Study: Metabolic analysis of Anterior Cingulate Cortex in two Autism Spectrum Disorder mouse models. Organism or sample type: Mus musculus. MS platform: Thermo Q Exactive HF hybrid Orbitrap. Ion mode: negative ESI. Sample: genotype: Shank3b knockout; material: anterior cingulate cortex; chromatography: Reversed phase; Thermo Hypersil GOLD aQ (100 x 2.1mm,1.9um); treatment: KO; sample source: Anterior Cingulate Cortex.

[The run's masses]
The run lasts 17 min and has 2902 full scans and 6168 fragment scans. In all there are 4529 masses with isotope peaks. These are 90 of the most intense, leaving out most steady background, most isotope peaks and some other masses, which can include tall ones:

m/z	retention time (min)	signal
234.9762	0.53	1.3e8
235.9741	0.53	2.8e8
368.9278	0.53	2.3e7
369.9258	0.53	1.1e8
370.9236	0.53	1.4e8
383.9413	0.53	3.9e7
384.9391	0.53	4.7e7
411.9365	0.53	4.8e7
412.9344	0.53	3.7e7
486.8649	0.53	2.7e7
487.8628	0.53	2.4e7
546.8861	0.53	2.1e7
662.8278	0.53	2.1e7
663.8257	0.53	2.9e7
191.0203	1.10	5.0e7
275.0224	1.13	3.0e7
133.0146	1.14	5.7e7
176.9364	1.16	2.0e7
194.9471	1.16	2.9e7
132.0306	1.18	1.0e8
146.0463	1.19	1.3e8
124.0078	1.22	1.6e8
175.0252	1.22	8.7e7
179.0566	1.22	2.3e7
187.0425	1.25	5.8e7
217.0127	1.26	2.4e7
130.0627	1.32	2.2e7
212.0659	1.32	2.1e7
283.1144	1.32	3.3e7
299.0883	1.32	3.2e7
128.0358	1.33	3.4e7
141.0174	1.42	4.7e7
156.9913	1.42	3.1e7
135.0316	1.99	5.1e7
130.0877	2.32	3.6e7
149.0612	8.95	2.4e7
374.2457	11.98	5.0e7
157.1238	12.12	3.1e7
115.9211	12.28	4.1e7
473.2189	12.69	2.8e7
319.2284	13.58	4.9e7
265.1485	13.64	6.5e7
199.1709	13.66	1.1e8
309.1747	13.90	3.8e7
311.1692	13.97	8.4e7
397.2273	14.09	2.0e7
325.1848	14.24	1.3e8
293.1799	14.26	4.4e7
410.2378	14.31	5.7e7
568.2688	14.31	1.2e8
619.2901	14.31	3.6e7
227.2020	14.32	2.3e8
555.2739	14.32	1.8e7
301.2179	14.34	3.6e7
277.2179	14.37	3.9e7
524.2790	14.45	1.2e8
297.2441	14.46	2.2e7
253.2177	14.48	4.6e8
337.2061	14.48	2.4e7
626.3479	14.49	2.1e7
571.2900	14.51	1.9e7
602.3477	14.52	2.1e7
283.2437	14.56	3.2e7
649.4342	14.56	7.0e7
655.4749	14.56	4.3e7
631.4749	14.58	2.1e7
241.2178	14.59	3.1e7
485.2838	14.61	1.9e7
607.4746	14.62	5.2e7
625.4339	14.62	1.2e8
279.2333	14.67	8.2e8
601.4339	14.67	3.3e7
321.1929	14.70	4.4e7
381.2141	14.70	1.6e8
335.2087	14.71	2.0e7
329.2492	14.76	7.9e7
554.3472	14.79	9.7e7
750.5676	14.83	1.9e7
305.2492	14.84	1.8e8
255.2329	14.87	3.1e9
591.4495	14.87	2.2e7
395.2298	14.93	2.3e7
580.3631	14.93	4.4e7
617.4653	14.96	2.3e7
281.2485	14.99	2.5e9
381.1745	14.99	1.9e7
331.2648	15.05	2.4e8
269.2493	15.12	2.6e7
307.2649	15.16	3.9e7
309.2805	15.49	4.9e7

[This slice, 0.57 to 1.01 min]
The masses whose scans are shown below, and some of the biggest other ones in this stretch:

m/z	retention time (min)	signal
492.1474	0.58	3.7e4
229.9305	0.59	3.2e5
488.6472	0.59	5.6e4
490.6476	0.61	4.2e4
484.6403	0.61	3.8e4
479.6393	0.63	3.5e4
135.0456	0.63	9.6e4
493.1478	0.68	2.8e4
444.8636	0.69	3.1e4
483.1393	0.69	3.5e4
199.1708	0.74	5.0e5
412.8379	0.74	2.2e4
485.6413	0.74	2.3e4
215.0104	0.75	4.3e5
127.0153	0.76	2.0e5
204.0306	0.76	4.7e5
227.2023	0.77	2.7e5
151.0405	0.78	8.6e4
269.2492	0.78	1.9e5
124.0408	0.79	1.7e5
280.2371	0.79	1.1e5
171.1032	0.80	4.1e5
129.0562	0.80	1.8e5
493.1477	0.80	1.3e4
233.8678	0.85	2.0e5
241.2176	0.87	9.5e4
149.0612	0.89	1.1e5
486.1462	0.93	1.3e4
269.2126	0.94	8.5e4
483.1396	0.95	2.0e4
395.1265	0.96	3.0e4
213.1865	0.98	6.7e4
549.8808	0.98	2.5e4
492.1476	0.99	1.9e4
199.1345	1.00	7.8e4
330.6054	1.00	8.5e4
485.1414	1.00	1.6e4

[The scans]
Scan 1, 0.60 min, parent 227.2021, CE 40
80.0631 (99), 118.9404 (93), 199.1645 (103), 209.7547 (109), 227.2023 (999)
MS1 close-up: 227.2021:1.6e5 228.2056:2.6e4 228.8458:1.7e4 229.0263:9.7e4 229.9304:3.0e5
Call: Tentative composition C14H27O2-.

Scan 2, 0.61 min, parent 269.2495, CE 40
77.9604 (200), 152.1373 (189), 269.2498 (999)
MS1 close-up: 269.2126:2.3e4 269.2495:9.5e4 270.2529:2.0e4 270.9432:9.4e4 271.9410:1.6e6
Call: Tentative composition C17H33O2-. A better scan would help confirm this.

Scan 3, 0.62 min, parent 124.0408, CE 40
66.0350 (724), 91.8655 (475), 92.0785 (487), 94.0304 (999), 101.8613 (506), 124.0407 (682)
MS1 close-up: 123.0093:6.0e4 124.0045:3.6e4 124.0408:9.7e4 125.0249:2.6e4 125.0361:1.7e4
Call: Likely formula C6H7NO2 ([M-H]-, ion C6H6NO2-).
Peak formulas, by exact mass: 124.0407: C6H6NO2- precursor | 94.0304: C5H4NO- (CH2O lost) | 66.0350: C4H4N- (C2H2O2 lost)
Structure candidates for C6H7NO2 [M-H]-, most likely first: 5-(hydroxymethyl)-1H-pyrrole-2-carbaldehyde, O=Cc1ccc(CO)[nH]1 0.24 | 3-Hydroxypyridine-2-methanol, OCc1ncccc1O 0.05 | something else 0.71

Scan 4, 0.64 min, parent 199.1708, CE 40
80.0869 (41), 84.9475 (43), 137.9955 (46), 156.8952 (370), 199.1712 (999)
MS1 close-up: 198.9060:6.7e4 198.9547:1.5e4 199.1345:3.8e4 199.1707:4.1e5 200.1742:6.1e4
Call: Composition C12H23O2-; not identified further.

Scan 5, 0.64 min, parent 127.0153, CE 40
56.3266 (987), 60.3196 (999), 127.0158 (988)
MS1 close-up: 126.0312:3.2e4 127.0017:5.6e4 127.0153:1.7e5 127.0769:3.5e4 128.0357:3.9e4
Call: Tentative composition C4H3N2O3-. A better scan would help confirm this. Some main peaks are unassigned, so the spectrum may be mixed.

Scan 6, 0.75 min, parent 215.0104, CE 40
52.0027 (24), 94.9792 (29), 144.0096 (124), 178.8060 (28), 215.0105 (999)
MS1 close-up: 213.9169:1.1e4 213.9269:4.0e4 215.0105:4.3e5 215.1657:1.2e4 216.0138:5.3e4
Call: Tentative composition C10H3N2O4-.
Structure candidates for C10H4N2O4 [M-H]-, most likely first: pyrrolo[3,4-f]isoindole-1,3,5,7-tetrone, O=c1[nH]c(=O)c2cc3c(=O)[nH]c(=O)c3cc12 0.42 | 1,7-dihydropyrrolo[3,2-f]indole-2,3,5,6-tetrone, O=c1[nH]c2cc3[nH]c(=O)c(=O)c3cc2c1=O 0.08 | 1,5-dihydropyrrolo[2,3-f]indole-2,3,6,7-tetrone, O=c1[nH]c2cc3c(=O)c(=O)[nH]c3cc2c1=O 0.06 | something else 0.44

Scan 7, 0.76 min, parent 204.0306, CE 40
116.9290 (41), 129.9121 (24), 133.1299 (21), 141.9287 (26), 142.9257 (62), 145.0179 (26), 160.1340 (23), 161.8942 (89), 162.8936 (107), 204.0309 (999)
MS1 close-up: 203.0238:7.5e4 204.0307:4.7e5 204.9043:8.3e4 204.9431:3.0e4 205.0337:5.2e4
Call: Reads as inorganic or metal-containing ion.

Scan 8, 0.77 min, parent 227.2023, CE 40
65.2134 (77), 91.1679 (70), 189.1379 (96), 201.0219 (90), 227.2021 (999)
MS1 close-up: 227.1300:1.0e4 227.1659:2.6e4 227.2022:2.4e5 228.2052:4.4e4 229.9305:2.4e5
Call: Tentative composition C14H27O2-. A better scan would help confirm this.

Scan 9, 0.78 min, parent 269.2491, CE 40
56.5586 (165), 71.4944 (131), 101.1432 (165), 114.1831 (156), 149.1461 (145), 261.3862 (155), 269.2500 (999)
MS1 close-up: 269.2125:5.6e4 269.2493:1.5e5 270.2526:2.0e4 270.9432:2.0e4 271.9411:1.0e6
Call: Tentative composition C17H33O2-. A better scan would help confirm this.

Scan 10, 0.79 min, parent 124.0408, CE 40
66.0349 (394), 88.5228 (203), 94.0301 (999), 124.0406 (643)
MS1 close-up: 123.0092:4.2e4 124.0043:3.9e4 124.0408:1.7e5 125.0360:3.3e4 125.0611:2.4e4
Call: Likely formula C6H7NO2 ([M-H]-, ion C6H6NO2-).
Peak formulas, by exact mass: 124.0406: C6H6NO2- precursor | 94.0301: C5H4NO- (CH2O lost) | 66.0349: C4H4N- (C2H2O2 lost)
Structure candidates for C6H7NO2 [M-H]-, most likely first: 5-(hydroxymethyl)-1H-pyrrole-2-carbaldehyde, O=Cc1ccc(CO)[nH]1 0.33 | 4-(hydroxymethyl)-1H-pyrrole-2-carbaldehyde, O=Cc1cc(CO)c[nH]1 0.11 | 3-(hydroxymethyl)-1H-pyrrole-2-carbaldehyde, O=Cc1[nH]ccc1CO 0.03 | something else 0.53

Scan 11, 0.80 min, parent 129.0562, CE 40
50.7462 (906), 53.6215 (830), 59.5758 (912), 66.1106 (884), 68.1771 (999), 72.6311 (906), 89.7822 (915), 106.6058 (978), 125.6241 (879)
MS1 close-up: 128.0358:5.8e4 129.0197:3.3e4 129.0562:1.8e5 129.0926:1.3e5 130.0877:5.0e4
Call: Tentative composition C6H9O3-. A better scan would help confirm this. Some main peaks are unassigned, so the spectrum may be mixed. The spectrum may be mixed.

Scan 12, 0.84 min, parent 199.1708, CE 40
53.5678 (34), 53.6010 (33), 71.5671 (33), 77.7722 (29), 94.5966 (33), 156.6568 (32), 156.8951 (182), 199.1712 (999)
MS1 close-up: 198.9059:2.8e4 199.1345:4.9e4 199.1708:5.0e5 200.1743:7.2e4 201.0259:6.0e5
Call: Composition C12H23O2-; not identified further. A better scan would help confirm this.

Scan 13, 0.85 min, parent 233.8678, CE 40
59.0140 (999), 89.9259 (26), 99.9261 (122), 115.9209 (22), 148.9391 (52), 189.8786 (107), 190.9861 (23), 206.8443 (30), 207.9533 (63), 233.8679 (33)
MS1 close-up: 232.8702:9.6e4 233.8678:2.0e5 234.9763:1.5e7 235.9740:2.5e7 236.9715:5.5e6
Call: Reads as inorganic or metal-containing ion.

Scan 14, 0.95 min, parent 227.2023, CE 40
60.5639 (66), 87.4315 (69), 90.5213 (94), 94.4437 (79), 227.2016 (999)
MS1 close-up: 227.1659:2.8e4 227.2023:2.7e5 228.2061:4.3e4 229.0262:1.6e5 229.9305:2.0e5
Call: Tentative composition C14H27O2-. A better scan would help confirm this.

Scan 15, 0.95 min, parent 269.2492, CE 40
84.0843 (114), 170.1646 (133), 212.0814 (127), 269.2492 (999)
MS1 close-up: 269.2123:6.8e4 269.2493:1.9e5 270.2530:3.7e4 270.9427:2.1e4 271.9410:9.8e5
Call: Composition C17H33O2-; not identified further.

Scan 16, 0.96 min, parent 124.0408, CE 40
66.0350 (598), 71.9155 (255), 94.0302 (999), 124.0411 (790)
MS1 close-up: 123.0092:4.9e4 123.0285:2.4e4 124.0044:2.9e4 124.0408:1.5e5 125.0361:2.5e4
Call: Likely formula C6H7NO2 ([M-H]-, ion C6H6NO2-).
Peak formulas, by exact mass: 124.0411: C6H6NO2- precursor | 94.0302: C5H4NO- (CH2O lost) | 66.0350: C4H4N- (C2H2O2 lost)
Structure candidates for C6H7NO2 [M-H]-, most likely first: 5-(hydroxymethyl)-1H-pyrrole-2-carbaldehyde, O=Cc1ccc(CO)[nH]1 0.13 | 2-hydroxy-1-(1H-pyrrol-2-yl)ethanone, O=C(CO)c1ccc[nH]1 (in silico) 0.06 | 6-(hydroxymethyl)pyridin-3-ol, OCc1ccc(O)cn1 0.05 | something else 0.76

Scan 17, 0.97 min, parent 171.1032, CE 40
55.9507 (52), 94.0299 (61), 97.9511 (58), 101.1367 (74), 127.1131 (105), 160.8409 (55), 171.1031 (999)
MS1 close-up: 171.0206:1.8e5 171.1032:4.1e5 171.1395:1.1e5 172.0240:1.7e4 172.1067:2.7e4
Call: Tentative composition C9H15O3-.

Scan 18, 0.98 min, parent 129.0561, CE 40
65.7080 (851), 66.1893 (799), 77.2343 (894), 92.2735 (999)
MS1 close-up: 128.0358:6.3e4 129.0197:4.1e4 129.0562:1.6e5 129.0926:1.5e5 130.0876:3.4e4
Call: Tentative composition C6H9O3-. A better scan would help confirm this. Some main peaks are unassigned, so the spectrum may be mixed. The spectrum may be mixed.

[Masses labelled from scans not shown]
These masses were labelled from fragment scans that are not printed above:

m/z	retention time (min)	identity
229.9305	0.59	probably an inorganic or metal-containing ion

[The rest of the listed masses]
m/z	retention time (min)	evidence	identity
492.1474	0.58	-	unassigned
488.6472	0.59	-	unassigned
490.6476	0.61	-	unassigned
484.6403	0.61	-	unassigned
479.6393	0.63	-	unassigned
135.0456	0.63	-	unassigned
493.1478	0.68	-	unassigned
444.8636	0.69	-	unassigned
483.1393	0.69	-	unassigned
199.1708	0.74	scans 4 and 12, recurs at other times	probably C12H23O2- (perhaps background, or a peak's tail)
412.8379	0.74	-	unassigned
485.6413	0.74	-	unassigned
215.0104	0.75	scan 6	tentatively C10H3N2O4-
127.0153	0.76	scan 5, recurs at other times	tentatively C4H3N2O3- (the spectrum may be mixed) (perhaps background, or a peak's tail)
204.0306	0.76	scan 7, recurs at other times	probably an inorganic or metal-containing ion (perhaps background, or a peak's tail)
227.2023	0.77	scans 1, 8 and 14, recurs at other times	tentatively C14H27O2- (perhaps background, or a peak's tail)
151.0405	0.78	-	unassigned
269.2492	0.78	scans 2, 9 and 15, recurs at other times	tentatively C17H33O2- (perhaps background, or a peak's tail)
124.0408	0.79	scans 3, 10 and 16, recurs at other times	probably C6H7NO2 [M-H]- (perhaps background, or a peak's tail)
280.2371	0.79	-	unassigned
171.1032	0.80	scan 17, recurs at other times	tentatively C9H15O3- (perhaps background, or a peak's tail)
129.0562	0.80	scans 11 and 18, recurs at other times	tentatively C6H9O3- (the spectrum may be mixed) (perhaps background, or a peak's tail)
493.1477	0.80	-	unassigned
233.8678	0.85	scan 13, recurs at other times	probably an inorganic or metal-containing ion (perhaps background, or a peak's tail)
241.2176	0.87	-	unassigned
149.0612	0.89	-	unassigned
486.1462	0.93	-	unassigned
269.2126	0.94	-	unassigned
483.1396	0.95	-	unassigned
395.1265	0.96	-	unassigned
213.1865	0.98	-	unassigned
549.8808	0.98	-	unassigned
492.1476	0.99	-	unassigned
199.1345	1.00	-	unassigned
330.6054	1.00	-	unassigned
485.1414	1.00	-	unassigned